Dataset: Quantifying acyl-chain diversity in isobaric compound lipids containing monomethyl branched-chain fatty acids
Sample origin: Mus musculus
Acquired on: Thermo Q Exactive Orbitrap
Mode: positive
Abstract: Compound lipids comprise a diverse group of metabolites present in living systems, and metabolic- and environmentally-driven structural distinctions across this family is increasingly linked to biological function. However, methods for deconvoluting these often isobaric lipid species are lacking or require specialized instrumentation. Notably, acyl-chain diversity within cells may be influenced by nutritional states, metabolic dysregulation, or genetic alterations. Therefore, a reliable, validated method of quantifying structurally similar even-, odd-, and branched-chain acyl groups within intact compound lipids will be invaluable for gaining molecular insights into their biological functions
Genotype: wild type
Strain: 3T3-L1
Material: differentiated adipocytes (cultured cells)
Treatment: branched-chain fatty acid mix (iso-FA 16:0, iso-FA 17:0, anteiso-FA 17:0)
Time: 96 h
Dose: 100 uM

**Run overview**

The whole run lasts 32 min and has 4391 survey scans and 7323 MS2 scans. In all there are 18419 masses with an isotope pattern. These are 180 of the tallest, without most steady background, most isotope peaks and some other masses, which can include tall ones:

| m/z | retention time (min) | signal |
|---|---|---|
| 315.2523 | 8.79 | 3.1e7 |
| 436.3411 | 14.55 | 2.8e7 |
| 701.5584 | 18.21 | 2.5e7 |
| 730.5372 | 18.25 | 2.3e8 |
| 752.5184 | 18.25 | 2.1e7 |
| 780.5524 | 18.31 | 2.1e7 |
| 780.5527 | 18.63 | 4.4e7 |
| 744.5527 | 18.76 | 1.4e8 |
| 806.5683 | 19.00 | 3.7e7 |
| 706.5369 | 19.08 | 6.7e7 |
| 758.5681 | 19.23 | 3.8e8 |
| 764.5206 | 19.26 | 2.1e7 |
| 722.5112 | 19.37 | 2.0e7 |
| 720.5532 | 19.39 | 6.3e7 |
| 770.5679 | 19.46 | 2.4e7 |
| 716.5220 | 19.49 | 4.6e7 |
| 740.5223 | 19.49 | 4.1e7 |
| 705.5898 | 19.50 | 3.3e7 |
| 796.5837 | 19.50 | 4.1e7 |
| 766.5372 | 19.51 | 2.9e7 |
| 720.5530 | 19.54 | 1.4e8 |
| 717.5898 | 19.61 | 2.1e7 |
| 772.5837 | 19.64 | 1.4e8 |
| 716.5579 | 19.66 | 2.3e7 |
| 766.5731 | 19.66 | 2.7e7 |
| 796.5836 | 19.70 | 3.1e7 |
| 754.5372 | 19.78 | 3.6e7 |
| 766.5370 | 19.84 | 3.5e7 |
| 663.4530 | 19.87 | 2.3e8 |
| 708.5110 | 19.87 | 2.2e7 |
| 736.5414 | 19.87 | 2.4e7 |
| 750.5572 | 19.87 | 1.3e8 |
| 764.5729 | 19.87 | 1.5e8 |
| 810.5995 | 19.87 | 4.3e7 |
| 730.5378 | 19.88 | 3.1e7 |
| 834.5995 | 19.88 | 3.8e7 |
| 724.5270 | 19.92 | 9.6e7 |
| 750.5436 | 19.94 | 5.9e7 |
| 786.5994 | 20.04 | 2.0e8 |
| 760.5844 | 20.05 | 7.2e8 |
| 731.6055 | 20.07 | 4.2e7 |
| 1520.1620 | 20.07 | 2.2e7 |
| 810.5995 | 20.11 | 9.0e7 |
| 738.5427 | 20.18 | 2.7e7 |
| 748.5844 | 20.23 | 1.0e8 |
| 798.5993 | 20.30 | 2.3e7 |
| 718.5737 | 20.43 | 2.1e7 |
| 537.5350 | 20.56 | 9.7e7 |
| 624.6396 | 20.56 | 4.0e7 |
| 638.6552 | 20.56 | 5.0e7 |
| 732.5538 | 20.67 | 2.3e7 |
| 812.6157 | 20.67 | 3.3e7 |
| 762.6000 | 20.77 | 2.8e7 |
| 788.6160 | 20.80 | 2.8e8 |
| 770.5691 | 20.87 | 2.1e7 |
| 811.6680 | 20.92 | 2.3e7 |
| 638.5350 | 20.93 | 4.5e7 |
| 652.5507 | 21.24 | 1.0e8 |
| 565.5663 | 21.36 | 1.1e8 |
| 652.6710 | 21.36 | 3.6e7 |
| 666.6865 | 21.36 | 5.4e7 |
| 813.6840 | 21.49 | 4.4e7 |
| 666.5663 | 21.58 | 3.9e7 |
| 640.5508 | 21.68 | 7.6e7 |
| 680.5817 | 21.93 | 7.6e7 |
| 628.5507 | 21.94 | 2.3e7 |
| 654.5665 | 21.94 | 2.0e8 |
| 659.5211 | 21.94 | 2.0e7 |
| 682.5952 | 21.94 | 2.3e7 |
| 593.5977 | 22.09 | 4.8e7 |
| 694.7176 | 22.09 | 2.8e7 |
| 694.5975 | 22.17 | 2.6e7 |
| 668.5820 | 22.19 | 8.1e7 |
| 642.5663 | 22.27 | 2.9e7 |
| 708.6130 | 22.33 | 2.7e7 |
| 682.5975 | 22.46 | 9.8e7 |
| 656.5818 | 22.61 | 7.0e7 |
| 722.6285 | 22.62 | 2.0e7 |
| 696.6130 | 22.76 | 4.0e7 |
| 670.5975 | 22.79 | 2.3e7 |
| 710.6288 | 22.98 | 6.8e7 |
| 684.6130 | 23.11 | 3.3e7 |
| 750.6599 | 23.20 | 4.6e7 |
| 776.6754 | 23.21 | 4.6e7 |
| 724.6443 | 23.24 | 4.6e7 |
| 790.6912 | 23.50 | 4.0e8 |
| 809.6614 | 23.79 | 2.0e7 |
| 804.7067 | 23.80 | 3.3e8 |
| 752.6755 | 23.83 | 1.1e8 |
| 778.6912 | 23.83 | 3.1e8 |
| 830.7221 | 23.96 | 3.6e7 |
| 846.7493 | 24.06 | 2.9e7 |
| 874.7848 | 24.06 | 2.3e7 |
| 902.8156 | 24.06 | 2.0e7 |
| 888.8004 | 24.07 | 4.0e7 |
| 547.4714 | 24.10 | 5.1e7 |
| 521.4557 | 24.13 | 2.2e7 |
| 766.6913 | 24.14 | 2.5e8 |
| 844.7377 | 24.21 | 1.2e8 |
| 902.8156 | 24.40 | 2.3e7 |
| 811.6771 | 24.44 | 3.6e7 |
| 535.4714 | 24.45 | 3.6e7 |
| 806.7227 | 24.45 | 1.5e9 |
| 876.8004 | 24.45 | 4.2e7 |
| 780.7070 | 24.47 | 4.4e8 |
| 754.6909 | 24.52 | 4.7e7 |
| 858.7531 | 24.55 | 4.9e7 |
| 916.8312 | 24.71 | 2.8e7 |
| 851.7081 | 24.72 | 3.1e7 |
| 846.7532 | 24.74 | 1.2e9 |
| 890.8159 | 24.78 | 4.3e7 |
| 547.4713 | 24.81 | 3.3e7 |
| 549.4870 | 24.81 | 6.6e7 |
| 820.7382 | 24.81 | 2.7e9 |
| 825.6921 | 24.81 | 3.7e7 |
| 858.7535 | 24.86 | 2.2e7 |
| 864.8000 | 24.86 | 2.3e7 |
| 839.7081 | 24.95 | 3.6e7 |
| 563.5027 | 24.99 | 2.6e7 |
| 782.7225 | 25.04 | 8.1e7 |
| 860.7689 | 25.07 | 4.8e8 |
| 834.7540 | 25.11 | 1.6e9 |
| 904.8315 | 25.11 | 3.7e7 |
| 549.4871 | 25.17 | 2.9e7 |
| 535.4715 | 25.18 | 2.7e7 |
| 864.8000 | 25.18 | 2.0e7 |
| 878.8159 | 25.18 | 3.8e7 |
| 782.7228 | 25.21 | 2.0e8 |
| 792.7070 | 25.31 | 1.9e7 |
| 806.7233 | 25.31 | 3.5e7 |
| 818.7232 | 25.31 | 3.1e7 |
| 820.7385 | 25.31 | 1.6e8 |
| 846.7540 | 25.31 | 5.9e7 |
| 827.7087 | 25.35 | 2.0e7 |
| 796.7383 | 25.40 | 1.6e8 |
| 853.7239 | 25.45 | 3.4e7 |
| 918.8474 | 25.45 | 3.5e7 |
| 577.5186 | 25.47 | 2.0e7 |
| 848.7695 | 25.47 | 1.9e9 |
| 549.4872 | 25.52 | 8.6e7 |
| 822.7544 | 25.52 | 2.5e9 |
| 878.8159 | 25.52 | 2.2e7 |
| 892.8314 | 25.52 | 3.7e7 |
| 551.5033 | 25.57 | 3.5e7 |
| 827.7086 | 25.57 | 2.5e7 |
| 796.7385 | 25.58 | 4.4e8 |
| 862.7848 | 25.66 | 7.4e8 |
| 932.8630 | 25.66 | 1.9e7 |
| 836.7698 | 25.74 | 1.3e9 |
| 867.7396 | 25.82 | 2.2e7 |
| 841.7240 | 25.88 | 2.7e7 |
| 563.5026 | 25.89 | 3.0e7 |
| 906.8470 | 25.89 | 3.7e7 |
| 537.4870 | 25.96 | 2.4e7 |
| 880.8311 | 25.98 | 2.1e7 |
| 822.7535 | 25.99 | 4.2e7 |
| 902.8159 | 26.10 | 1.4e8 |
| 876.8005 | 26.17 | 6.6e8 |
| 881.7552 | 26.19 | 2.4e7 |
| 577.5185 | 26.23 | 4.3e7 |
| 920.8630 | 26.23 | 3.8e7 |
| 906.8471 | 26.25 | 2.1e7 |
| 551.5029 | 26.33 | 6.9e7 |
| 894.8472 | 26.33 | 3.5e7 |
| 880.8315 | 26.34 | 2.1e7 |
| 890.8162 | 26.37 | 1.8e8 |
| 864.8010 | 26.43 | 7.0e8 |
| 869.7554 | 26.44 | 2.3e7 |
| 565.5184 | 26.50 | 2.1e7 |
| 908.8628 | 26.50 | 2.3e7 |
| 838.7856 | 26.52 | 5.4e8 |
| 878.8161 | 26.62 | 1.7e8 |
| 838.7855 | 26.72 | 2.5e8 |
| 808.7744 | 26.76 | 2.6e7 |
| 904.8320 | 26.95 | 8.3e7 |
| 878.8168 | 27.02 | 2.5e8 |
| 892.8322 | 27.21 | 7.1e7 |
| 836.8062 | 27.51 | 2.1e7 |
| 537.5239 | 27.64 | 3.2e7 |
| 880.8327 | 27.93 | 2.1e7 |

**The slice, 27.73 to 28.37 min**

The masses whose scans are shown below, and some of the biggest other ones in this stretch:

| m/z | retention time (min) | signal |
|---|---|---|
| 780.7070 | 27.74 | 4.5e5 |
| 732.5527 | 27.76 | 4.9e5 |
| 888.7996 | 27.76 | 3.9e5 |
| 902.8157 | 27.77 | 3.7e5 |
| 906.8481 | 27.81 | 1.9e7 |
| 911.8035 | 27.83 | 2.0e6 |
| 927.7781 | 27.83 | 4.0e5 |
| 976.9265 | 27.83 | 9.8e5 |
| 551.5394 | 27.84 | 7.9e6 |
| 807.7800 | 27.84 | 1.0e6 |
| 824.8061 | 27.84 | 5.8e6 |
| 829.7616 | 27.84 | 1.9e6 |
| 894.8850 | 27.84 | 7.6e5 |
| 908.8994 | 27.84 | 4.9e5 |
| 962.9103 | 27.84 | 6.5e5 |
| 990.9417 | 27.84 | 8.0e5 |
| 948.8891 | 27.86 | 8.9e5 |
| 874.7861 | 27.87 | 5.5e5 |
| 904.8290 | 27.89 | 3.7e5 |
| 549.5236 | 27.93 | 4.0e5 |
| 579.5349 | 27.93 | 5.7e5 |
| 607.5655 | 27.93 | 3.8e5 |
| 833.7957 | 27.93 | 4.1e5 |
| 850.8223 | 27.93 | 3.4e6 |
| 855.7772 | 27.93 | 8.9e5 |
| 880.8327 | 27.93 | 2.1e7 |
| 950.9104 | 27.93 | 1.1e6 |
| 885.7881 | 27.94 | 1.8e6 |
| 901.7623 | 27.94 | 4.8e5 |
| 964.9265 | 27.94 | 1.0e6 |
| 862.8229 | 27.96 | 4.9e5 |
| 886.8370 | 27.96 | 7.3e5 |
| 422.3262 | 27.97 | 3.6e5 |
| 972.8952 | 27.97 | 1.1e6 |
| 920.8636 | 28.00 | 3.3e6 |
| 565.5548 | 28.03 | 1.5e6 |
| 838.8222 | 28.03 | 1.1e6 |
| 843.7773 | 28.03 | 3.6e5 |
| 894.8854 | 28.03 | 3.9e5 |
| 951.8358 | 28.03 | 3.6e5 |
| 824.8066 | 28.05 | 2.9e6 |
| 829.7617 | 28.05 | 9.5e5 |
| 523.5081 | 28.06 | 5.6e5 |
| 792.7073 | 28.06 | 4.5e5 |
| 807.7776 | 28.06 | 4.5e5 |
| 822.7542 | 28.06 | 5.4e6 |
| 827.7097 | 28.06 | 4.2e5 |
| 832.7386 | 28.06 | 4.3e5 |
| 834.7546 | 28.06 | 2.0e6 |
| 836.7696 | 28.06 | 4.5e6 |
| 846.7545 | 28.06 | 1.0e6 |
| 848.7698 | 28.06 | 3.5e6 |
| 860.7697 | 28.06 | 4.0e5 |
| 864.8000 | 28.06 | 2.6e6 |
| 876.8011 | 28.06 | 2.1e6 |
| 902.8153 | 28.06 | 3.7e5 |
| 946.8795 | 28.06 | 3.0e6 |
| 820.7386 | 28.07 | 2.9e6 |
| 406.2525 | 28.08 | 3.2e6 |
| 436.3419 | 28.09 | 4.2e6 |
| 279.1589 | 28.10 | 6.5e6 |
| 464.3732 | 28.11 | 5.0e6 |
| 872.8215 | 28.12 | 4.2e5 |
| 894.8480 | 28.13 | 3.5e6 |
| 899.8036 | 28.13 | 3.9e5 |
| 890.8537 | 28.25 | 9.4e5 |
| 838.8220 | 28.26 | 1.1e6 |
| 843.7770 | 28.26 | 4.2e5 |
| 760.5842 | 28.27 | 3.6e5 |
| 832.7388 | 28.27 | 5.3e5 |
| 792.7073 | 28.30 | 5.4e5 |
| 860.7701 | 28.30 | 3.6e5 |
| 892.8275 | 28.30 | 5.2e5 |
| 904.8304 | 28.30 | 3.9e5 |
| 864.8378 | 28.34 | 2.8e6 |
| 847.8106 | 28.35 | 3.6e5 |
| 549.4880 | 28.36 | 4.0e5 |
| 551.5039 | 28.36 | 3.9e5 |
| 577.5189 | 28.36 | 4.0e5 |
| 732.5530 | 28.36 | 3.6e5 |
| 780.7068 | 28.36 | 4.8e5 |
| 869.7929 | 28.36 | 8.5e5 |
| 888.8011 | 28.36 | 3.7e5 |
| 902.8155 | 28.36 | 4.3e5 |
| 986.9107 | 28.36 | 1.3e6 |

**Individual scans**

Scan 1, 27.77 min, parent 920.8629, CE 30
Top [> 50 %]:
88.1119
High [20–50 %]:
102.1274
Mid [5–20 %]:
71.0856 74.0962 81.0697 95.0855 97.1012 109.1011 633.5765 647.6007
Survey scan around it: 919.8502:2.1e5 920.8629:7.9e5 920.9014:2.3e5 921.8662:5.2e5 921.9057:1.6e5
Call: Ion formula C58H114NO6+; adduct and structure open. Confidence 0.98. Class: Glycerolipids.
Assigned peaks:
  109.1011 C8H13+
  97.1012 C7H13+
  95.0855 C7H11+
  81.0697 C6H9+
  71.0856 C5H11+

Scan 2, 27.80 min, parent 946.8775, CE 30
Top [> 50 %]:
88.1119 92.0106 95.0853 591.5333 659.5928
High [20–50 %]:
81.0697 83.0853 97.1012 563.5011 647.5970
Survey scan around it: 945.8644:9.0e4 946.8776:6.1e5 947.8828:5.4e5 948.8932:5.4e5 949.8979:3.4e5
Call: Ion formula C60H116NO6+; adduct and structure open. Confidence 0.99. Class: Glycerolipids.
Assigned peaks:
  647.5970 C42H79O4+
  591.5333 C38H71O4+
  563.5011 C36H67O4+
  97.1012 C7H13+
  95.0853 C7H11+
  83.0853 C6H11+
  81.0697 C6H9+

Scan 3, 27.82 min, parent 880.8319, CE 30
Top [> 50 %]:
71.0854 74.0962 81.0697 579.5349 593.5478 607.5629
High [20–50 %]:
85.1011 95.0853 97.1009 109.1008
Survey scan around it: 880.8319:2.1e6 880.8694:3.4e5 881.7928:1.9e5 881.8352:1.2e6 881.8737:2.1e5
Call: Ion formula C55H110NO6+; adduct and structure open. Confidence 1.00. Class: Glycerolipids.
Assigned peaks:
  607.5629 C39H75O4+
  593.5478 C38H73O4+
  579.5349 C37H71O4+
  109.1008 C8H13+
  97.1009 C7H13+
  95.0853 C7H11+
  85.1011 C6H13+
  81.0697 C6H9+
  71.0854 C5H11+

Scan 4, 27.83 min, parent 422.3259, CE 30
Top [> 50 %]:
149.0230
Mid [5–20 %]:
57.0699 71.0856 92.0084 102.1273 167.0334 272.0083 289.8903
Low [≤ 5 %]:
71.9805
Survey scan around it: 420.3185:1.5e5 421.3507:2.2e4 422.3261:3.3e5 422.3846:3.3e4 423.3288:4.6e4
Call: C25H44NO4+; most likely C25H40O4 as [M+NH4]+. No structure assigned. Confidence 0.92. Class: Benzene and substituted derivatives.
Assigned peaks:
  167.0334 C8H7O4+
  149.0230 C8H5O3+
  71.0856 C5H11+
  57.0699 C4H9+

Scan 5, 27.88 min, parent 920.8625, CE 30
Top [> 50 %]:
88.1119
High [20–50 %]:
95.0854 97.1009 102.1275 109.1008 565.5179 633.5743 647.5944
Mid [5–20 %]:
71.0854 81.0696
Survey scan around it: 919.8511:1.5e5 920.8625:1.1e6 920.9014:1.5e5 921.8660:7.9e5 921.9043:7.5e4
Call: Ion formula C58H114NO6+; adduct and structure open. Confidence 0.98. Class: Glycerolipids.
Assigned peaks:
  647.5944 C42H79O4+
  565.5179 C36H69O4+
  109.1008 C8H13+
  97.1009 C7H13+
  95.0854 C7H11+
  81.0696 C6H9+
  71.0854 C5H11+

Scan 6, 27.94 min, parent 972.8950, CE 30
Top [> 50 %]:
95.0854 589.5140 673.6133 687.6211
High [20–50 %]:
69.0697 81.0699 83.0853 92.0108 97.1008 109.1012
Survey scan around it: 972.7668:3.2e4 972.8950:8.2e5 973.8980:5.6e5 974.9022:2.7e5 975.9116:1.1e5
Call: Tentative composition C62H118NO6+.
Assigned peaks:
  673.6133 C44H81O4+
  109.1012 C8H13+
  97.1008 C7H13+
  95.0854 C7H11+
  83.0853 C6H11+
  81.0699 C6H9+
  69.0697 C5H9+

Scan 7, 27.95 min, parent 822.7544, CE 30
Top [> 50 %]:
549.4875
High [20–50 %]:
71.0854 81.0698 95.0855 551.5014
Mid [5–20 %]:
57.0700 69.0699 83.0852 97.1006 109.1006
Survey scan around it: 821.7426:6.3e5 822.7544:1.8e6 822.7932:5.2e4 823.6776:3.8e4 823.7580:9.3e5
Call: Lipid: TG 48:1 (C51H96O6, [M+NH4]+).
Assigned peaks:
  551.5014 C35H67O4+
  549.4875 C35H65O4+
  109.1006 C8H13+
  97.1006 C7H13+
  95.0855 C7H11+
  83.0852 C6H11+
  81.0698 C6H9+
  71.0854 C5H11+
  69.0699 C5H9+
  57.0700 C4H9+

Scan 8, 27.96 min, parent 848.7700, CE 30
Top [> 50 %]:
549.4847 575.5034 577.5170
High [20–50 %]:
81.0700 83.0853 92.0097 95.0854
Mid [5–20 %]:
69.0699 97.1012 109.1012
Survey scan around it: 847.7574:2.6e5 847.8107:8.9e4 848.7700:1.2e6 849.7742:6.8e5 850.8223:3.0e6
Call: Level 3: TG 50:2 | C53H98O6 | [M+NH4]+. Only the total of carbons and double bonds is known.
Assigned peaks:
  577.5170 C37H69O4+
  575.5034 C37H67O4+
  549.4847 C35H65O4+
  109.1012 C8H13+
  97.1012 C7H13+
  95.0854 C7H11+
  83.0853 C6H11+
  81.0700 C6H9+
  69.0699 C5H9+

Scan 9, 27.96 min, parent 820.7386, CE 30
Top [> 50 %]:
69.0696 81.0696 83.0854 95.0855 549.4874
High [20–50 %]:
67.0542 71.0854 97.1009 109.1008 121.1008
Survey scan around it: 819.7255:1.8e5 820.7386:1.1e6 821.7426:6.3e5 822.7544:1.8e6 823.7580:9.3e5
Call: Lipid: TG 48:2 (C51H94O6, [M+NH4]+). Sum composition; the individual chains are not resolved.
Assigned peaks:
  549.4874 C35H65O4+
  121.1008 C9H13+
  109.1008 C8H13+
  97.1009 C7H13+
  95.0855 C7H11+
  83.0854 C6H11+
  81.0696 C6H9+
  71.0854 C5H11+
  69.0696 C5H9+
  67.0542 C5H7+

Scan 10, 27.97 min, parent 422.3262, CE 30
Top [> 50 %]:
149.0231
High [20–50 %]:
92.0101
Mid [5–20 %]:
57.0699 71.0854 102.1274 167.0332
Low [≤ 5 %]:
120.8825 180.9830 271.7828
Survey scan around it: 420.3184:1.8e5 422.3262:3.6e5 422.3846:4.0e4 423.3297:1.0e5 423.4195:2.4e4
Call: C25H44NO4+; most likely C25H40O4 as [M+NH4]+. No structure assigned. Confidence 0.91. Class: Benzene and substituted derivatives.
Assigned peaks:
  167.0332 C8H7O4+
  149.0231 C8H5O3+
  71.0854 C5H11+
  57.0699 C4H9+

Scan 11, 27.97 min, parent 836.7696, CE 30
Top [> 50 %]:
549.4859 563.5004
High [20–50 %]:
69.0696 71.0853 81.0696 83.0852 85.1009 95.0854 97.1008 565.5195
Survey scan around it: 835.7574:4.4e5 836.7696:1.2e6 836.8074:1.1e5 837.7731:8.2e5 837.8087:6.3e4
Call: triacylglycerol; TG 49:1; C52H98O6; [M+NH4]+. Only the total of carbons and double bonds is known.
Assigned peaks:
  565.5195 C36H69O4+
  563.5004 C36H67O4+
  549.4859 C35H65O4+
  97.1008 C7H13+
  95.0854 C7H11+
  85.1009 C6H13+
  83.0852 C6H11+
  81.0696 C6H9+
  71.0853 C5H11+
  69.0696 C5H9+

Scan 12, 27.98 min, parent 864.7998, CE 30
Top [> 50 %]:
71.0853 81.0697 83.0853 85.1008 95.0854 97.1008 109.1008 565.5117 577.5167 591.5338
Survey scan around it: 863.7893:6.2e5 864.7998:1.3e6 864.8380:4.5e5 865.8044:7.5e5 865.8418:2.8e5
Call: Ion formula C54H106NO6+; adduct and structure open. Confidence 0.99. Class: Glycerolipids.
Assigned peaks:
  591.5338 C38H71O4+
  577.5167 C37H69O4+
  109.1008 C8H13+
  97.1008 C7H13+
  95.0854 C7H11+
  85.1008 C6H13+
  83.0853 C6H11+
  81.0697 C6H9+
  71.0853 C5H11+

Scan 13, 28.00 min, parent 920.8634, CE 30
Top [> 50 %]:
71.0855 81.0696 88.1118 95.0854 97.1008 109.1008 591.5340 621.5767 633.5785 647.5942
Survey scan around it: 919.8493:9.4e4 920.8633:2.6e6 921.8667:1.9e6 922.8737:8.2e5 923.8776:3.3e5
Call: Ion formula C58H114NO6+; adduct and structure open. Confidence 0.99. Class: Glycerolipids.
Assigned peaks:
  647.5942 C42H79O4+
  633.5785 C41H77O4+
  591.5340 C38H71O4+
  109.1008 C8H13+
  97.1008 C7H13+
  95.0854 C7H11+
  81.0696 C6H9+
  71.0855 C5H11+

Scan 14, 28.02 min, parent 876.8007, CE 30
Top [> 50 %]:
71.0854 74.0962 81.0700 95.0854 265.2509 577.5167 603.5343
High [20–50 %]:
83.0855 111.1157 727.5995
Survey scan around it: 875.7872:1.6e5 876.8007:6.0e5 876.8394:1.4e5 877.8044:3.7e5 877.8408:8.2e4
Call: Ion formula C55H106NO6+; adduct and structure open. Confidence 0.99. Class: Glycerolipids.
Assigned peaks:
  603.5343 C39H71O4+
  577.5167 C37H69O4+
  265.2509 C18H33O+
  111.1157 C8H15+
  95.0854 C7H11+
  83.0855 C6H11+
  81.0700 C6H9+
  71.0854 C5H11+

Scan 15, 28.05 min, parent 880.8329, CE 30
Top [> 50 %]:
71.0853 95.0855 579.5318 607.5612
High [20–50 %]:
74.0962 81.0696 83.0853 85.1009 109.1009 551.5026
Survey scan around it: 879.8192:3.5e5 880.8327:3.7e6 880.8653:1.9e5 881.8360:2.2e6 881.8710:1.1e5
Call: Ion formula C55H110NO6+; adduct and structure open. Confidence 1.00. Class: Glycerolipids.
Assigned peaks:
  579.5318 C37H71O4+
  551.5026 C35H67O4+
  109.1009 C8H13+
  95.0855 C7H11+
  85.1009 C6H13+
  83.0853 C6H11+
  81.0696 C6H9+
  71.0853 C5H11+

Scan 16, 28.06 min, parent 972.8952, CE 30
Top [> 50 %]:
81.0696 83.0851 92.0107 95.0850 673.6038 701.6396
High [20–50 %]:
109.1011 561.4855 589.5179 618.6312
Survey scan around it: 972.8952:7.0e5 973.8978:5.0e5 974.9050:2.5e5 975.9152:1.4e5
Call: Ion formula C62H118NO6+; adduct and structure open. Confidence 1.00. Class: Glycerolipids.
Assigned peaks:
  589.5179 C38H69O4+
  561.4855 C36H65O4+
  109.1011 C8H13+
  95.0850 C7H11+
  83.0851 C6H11+
  81.0696 C6H9+

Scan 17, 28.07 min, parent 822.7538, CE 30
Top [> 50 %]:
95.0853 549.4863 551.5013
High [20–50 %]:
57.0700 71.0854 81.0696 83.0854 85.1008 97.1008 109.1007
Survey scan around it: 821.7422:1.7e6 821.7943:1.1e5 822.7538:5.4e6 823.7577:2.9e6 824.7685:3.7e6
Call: Level 3: TG 48:1 | C51H96O6 | [M+NH4]+. Only the total of carbons and double bonds is known.
Assigned peaks:
  551.5013 C35H67O4+
  549.4863 C35H65O4+
  109.1007 C8H13+
  97.1008 C7H13+
  95.0853 C7H11+
  85.1008 C6H13+
  83.0854 C6H11+
  81.0696 C6H9+
  71.0854 C5H11+
  57.0700 C4H9+

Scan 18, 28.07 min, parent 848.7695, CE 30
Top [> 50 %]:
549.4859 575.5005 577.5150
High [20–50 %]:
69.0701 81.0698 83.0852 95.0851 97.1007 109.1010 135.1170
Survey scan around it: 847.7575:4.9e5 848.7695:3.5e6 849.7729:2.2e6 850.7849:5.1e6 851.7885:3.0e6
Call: Level 3: TG 50:2 | C53H98O6 | [M+NH4]+. Only the total of carbons and double bonds is known.
Assigned peaks:
  575.5005 C37H67O4+
  549.4859 C35H65O4+
  135.1170 C10H15+
  109.1010 C8H13+
  97.1007 C7H13+
  95.0851 C7H11+
  83.0852 C6H11+
  81.0698 C6H9+
  69.0701 C5H9+

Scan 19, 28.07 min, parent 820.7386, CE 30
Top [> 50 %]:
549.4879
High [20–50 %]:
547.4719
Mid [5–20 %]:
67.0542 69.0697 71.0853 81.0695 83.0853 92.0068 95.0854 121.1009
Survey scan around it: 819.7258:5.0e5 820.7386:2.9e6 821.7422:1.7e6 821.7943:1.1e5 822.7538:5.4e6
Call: Lipid: TG 48:2 (C51H94O6, [M+NH4]+).
Assigned peaks:
  549.4879 C35H65O4+
  547.4719 C35H63O4+
  121.1009 C9H13+
  95.0854 C7H11+
  83.0853 C6H11+
  81.0695 C6H9+
  71.0853 C5H11+
  69.0697 C5H9+
  67.0542 C5H7+

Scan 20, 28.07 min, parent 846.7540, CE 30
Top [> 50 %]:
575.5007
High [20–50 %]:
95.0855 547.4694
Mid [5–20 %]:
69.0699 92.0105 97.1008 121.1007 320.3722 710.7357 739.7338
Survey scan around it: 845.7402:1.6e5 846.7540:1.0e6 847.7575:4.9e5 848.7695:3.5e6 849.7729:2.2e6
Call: C53H100NO6+; most likely C53H96O6 as [M+NH4]+. No structure assigned. Confidence 1.00. Class: Glycerolipids.
Assigned peaks:
  710.7357 C46H96NO3+ (C7H4O3 lost)
  575.5007 C37H67O4+
  547.4694 C35H63O4+
  121.1007 C9H13+
  97.1008 C7H13+
  95.0855 C7H11+
  69.0699 C5H9+

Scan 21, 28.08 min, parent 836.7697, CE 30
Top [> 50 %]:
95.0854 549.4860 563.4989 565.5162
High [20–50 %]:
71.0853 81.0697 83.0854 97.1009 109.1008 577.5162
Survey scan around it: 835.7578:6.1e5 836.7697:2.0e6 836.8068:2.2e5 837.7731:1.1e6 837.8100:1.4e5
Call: [M+NH4]+ of TG 49:1, C52H98O6 (rule-based lipid annotation). Sum composition; the individual chains are not resolved.
Assigned peaks:
  577.5162 C37H69O4+
  565.5162 C36H69O4+
  549.4860 C35H65O4+
  109.1008 C8H13+
  97.1009 C7H13+
  95.0854 C7H11+
  83.0854 C6H11+
  81.0697 C6H9+
  71.0853 C5H11+

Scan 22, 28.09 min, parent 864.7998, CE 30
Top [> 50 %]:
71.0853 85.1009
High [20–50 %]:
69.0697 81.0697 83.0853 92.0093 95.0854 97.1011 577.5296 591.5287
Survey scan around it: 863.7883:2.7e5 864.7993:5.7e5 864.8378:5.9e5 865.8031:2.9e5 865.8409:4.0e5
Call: Tentative composition C54H106NO6+.
Assigned peaks:
  97.1011 C7H13+
  95.0854 C7H11+
  85.1009 C6H13+
  83.0853 C6H11+
  81.0697 C6H9+
  71.0853 C5H11+
  69.0697 C5H9+

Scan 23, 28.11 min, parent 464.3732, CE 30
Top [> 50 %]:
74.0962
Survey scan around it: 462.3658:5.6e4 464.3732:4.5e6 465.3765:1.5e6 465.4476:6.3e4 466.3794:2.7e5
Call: Tentative composition C28H50NO4+. Confidence 0.78.
Assigned peaks:
  74.0962 C4H12N+

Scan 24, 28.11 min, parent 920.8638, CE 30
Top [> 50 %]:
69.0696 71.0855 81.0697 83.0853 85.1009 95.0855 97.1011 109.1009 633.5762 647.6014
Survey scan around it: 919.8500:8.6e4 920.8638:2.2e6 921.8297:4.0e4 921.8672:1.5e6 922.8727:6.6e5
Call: Ion formula C58H114NO6+; adduct and structure open. Confidence 0.93.
Assigned peaks:
  109.1009 C8H13+
  97.1011 C7H13+
  95.0855 C7H11+
  85.1009 C6H13+
  83.0853 C6H11+
  81.0697 C6H9+
  71.0855 C5H11+
  69.0696 C5H9+

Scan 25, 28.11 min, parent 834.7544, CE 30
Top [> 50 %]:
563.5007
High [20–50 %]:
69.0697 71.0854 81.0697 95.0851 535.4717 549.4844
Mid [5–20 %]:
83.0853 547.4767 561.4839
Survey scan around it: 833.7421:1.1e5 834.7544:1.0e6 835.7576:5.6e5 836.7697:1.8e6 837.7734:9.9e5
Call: Level 3: TG 49:2 | C52H96O6 | [M+NH4]+. Sum composition; the individual chains are not resolved.
Assigned peaks:
  563.5007 C36H67O4+
  549.4844 C35H65O4+
  535.4717 C34H63O4+
  95.0851 C7H11+
  83.0853 C6H11+
  81.0697 C6H9+
  71.0854 C5H11+
  69.0697 C5H9+

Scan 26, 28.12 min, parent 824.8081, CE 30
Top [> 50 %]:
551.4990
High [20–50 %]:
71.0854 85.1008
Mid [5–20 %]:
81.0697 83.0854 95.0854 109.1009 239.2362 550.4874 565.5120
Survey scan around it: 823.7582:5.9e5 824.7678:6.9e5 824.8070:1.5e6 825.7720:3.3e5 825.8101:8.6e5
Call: Tentative composition C52H106NO5+. Some main peaks are unassigned, so the spectrum may be mixed.

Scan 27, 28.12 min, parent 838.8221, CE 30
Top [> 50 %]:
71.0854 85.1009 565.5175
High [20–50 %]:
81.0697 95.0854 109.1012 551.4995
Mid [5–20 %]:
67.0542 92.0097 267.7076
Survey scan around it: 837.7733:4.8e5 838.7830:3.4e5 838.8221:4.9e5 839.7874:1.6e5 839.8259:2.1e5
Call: Tentative composition C53H108NO5+.
Assigned peaks:
  109.1012 C8H13+
  95.0854 C7H11+
  85.1009 C6H13+
  81.0697 C6H9+
  71.0854 C5H11+
  67.0542 C5H7+

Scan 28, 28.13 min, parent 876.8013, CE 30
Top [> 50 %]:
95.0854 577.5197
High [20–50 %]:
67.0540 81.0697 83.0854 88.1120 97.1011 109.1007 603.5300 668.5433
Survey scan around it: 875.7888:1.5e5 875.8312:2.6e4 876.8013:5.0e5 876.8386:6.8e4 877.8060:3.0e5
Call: Ion formula C55H106NO6+; adduct and structure open. Confidence 0.98. Class: Glycerolipids. This scan alone may not settle the call.
Assigned peaks:
  577.5197 C37H69O4+
  109.1007 C8H13+
  97.1011 C7H13+
  95.0854 C7H11+
  83.0854 C6H11+
  81.0697 C6H9+
  67.0540 C5H7+

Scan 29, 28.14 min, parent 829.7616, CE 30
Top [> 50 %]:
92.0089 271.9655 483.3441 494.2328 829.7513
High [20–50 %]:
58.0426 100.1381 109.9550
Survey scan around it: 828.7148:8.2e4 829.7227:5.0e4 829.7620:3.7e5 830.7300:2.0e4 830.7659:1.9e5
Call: Elutes with scan 26, and together they fit one molecule, C52H102O5, as [M+NH4]+ there and [M+Na]+ here. So this ion is probably C52H102NaO5+.

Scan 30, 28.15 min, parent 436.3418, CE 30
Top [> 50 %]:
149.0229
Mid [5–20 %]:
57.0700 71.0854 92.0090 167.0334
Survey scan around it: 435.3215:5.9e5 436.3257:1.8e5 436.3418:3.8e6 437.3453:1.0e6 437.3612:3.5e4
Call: C26H46NO4+; most likely C26H42O4 as [M+NH4]+. No structure assigned. Confidence 0.92. Class: Benzene and substituted derivatives.
Candidates for C26H42O4 [M+NH4]+, with the chance of each:
  Dinonyl phthalate, CCCCCCCCCOC(=O)c1ccccc1C(=O)OCCCCCCCCC, p=0.11
  Octyl decyl phthalate, CCCCCCCCCCOC(=O)c1ccccc1C(=O)OCCCCCCCC, p=0.05
  1-O-heptyl 2-O-undecyl benzene-1,2-dicarboxylate, CCCCCCCCCCCOC(=O)c1ccccc1C(=O)OCCCCCCC, p=0.04
  bis(2-ethylheptyl) benzene-1,2-dicarboxylate, CCCCCC(CC)COC(=O)c1ccccc1C(=O)OCC(CC)CCCCC, p=0.03
  not listed, p=0.77
Assigned peaks:
  167.0334 C8H7O4+
  149.0229 C8H5O3+
  71.0854 C5H11+
  57.0700 C4H9+

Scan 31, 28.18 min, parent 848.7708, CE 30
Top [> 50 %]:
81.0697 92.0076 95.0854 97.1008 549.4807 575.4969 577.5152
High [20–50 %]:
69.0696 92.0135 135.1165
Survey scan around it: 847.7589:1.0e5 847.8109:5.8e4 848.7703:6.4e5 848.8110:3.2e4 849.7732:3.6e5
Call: Ion formula C53H102NO6+; adduct and structure open. Confidence 1.00. Class: Glycerolipids.
Assigned peaks:
  135.1165 C10H15+
  97.1008 C7H13+
  95.0854 C7H11+
  81.0697 C6H9+
  69.0696 C5H9+

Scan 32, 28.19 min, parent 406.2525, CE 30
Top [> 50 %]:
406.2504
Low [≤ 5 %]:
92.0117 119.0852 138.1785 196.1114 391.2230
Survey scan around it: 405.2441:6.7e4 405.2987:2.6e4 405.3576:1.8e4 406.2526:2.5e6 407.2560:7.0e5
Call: [M+H]+ of C30H31N; best candidate, uncertain: diAMS, CC(C)(c1ccccc1)c1ccc(Nc2ccc(C(C)(C)c3ccccc3)cc2)cc1. Confidence 0.66. Class: Benzene and substituted derivatives.
Candidates for C30H31N [M+H]+, with the chance of each:
  diAMS, CC(C)(c1ccccc1)c1ccc(Nc2ccc(C(C)(C)c3ccccc3)cc2)cc1, p=0.66
  not listed, p=0.34
Assigned peaks:
  406.2504 C30H32N+ (precursor)
  196.1114 C14H14N+
  119.0852 C9H11+

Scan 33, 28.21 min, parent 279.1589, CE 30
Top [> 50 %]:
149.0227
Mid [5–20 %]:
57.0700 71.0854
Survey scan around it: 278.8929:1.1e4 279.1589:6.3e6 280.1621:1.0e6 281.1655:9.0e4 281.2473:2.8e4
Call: [M+H]+ of C16H22O4; best candidate, uncertain: MEHP, CCCCC(CC)COC(=O)c1ccccc1C(=O)O. Confidence 0.67. Class: Benzene and substituted derivatives.
Candidates for C16H22O4 [M+H]+, with the chance of each:
  MEHP, CCCCC(CC)COC(=O)c1ccccc1C(=O)O, p=0.67
  Octyl hydrogen phthalate, CCCCCCCCOC(=O)c1ccccc1C(=O)O, p=0.04
  not listed, p=0.29
Assigned peaks:
  149.0227 C8H5O3+ (C8H18O lost)
  71.0854 C5H11+
  57.0700 C4H9+

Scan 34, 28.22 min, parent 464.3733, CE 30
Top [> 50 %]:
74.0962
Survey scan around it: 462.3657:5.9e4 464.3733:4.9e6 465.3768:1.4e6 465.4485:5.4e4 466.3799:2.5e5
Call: Tentative composition C28H50NO4+. Confidence 0.78.
Assigned peaks:
  74.0962 C4H12N+

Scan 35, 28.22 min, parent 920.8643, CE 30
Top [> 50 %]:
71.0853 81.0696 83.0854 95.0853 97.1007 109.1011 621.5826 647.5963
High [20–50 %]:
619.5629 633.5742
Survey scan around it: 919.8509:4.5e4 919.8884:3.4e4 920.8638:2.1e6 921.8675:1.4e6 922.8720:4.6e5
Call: Ion formula C58H114NO6+; adduct and structure open. Confidence 0.99. Class: Glycerolipids.
Assigned peaks:
  647.5963 C42H79O4+
  619.5629 C40H75O4+
  109.1011 C8H13+
  97.1007 C7H13+
  95.0853 C7H11+
  83.0854 C6H11+
  81.0696 C6H9+
  71.0853 C5H11+

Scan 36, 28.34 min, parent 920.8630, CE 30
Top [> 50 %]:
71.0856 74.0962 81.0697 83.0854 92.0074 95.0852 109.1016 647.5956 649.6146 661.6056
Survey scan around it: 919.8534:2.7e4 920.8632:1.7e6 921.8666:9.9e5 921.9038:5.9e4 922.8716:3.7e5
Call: Ion formula C58H114NO6+; adduct and structure open. Confidence 0.98. Class: Glycerolipids.
Assigned peaks:
  647.5956 C42H79O4+
  109.1016 C8H13+
  95.0852 C7H11+
  83.0854 C6H11+
  81.0697 C6H9+
  71.0856 C5H11+

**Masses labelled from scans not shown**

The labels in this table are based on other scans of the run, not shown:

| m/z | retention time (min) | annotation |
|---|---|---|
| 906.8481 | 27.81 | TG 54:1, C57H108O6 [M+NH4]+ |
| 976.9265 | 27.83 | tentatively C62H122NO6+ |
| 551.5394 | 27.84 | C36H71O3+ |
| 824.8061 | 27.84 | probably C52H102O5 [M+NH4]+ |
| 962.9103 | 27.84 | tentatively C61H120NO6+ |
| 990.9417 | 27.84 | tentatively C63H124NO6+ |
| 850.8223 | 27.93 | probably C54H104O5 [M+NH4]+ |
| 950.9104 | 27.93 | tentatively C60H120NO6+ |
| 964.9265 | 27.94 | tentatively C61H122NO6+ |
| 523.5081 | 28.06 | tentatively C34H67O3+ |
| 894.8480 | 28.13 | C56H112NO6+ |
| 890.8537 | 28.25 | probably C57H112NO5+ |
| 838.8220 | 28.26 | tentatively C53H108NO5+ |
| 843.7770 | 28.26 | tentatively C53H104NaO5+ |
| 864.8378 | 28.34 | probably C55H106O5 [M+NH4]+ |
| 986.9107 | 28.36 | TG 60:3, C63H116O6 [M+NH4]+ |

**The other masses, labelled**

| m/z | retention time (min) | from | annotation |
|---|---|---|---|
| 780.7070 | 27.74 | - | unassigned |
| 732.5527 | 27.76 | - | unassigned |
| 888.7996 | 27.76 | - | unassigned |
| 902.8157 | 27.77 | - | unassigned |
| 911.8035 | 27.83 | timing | probably [M+Na]+ of the molecule that gives 906.8481 (TG 54:1) |
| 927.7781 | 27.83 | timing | probably [M+K]+ of the molecule that gives 906.8481 (TG 54:1) |
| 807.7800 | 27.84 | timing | probably [M+H]+ of the molecule that gives 824.8061 (C52H102O5) |
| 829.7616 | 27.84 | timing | probably [M+Na]+ of the molecule that gives 824.8061 (C52H102O5) |
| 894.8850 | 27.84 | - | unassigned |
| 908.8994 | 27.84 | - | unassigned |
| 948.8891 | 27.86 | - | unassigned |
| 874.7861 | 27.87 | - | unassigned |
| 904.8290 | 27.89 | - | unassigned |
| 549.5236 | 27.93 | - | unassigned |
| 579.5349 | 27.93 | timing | probably an in-source fragment of the molecule that gives 880.8327 (C55H106O6) |
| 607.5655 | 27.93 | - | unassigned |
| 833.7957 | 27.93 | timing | probably [M+H]+ of the molecule that gives 850.8223 (C54H104O5) |
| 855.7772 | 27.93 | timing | probably [M+Na]+ of the molecule that gives 850.8223 (C54H104O5) |
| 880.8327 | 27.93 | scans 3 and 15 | C55H110NO6+, which with 885.7881, 901.7623 and 579.5349 fits [M+NH4]+ of C55H106O6 |
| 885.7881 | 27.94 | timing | probably [M+Na]+ of the molecule that gives 880.8327 (C55H106O6) |
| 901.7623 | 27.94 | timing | probably [M+K]+ of the molecule that gives 880.8327 (C55H106O6) |
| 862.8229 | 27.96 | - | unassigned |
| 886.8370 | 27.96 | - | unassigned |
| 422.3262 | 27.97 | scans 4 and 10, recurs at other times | probably C25H40O4 [M+NH4]+ (perhaps background, or a peak's tail) |
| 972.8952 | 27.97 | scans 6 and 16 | tentatively C62H118NO6+ |
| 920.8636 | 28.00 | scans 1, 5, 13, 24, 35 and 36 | C58H114NO6+ |
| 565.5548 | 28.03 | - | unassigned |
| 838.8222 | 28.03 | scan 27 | tentatively C53H108NO5+ |
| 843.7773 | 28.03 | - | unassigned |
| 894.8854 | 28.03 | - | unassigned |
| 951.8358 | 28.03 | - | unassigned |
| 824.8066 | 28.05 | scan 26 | tentatively C52H106NO5+ (the spectrum may be mixed), which with 807.7776 and 829.7617 fits [M+NH4]+ of C52H102O5 |
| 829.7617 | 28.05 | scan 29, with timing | probably [M+Na]+ of the molecule that gives 824.8066 (tentatively C52H102O5) |
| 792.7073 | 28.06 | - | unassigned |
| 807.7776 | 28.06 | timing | probably [M+H]+ of the molecule that gives 824.8066 (tentatively C52H102O5) |
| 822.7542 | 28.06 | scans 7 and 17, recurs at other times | TG 48:1, C51H96O6 [M+NH4]+ (perhaps background, or a peak's tail) |
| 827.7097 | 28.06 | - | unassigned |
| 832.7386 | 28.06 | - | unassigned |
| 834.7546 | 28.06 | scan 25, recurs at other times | TG 49:2, C52H96O6 [M+NH4]+ (perhaps background, or a peak's tail) |
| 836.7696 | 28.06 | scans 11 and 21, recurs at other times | TG 49:1, C52H98O6 [M+NH4]+ (perhaps background, or a peak's tail) |
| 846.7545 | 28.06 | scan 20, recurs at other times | probably C53H96O6 [M+NH4]+ (perhaps background, or a peak's tail) |
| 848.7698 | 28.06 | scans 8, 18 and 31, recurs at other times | TG 50:2, C53H98O6 [M+NH4]+ (perhaps background, or a peak's tail) |
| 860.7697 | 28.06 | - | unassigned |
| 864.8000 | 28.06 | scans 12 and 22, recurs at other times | C54H106NO6+ (perhaps background, or a peak's tail) |
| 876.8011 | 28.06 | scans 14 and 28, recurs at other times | C55H106NO6+ (perhaps background, or a peak's tail) |
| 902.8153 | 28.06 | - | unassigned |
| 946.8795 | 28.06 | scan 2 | C60H116NO6+ |
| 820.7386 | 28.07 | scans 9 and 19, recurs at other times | TG 48:2, C51H94O6 [M+NH4]+ (perhaps background, or a peak's tail) |
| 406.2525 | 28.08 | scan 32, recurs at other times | tentatively diAMS, C30H31N [M+H]+, usually a lab contaminant (perhaps background, or a peak's tail) |
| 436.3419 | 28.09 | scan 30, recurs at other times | probably C26H42O4 [M+NH4]+ (perhaps background, or a peak's tail) |
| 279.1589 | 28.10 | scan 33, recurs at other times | tentatively MEHP, C16H22O4 [M+H]+, usually a lab contaminant (perhaps background, or a peak's tail) |
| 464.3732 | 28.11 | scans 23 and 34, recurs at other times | tentatively C28H50NO4+ (perhaps background, or a peak's tail) |
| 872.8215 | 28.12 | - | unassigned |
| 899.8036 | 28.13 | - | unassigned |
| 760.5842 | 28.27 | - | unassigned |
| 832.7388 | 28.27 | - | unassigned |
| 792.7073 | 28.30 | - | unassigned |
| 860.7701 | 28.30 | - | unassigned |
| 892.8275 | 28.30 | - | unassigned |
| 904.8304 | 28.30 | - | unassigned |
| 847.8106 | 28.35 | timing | probably [M+H]+ of the molecule that gives 864.8378 (C55H106O5) |
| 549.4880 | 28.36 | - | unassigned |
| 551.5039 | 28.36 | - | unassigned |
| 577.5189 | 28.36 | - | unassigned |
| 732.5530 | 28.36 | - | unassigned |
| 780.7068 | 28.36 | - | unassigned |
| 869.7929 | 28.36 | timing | probably [M+Na]+ of the molecule that gives 864.8378 (C55H106O5) |
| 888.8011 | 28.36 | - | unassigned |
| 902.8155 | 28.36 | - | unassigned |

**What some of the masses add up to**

- At 27.81 min, 3 masses probably come from one molecule, TG 54:1 (C57H108O6): 906.8481 [M+NH4]+, 911.8035 [M+Na]+ and 927.7781 [M+K]+.
- At 27.84 min, 3 masses probably come from one molecule, C52H102O5: 824.8061 [M+NH4]+, 807.7800 [M+H]+ and 829.7616 [M+Na]+.
- At 27.93 min, 3 masses probably come from one molecule, C54H104O5: 850.8223 [M+NH4]+, 833.7957 [M+H]+ and 855.7772 [M+Na]+.
- At 27.93 min, 4 masses probably come from one molecule, C55H106O6: 880.8327 [M+NH4]+, 885.7881 [M+Na]+, 901.7623 [M+K]+ and 579.5349 fragment.
- At 28.05 min, 3 masses probably come from one molecule, C52H102O5: 824.8066 [M+NH4]+, 807.7776 [M+H]+ and 829.7617 [M+Na]+.
- At 28.34 min, 3 masses probably come from one molecule, C55H106O5: 864.8378 [M+NH4]+, 847.8106 [M+H]+ and 869.7929 [M+Na]+.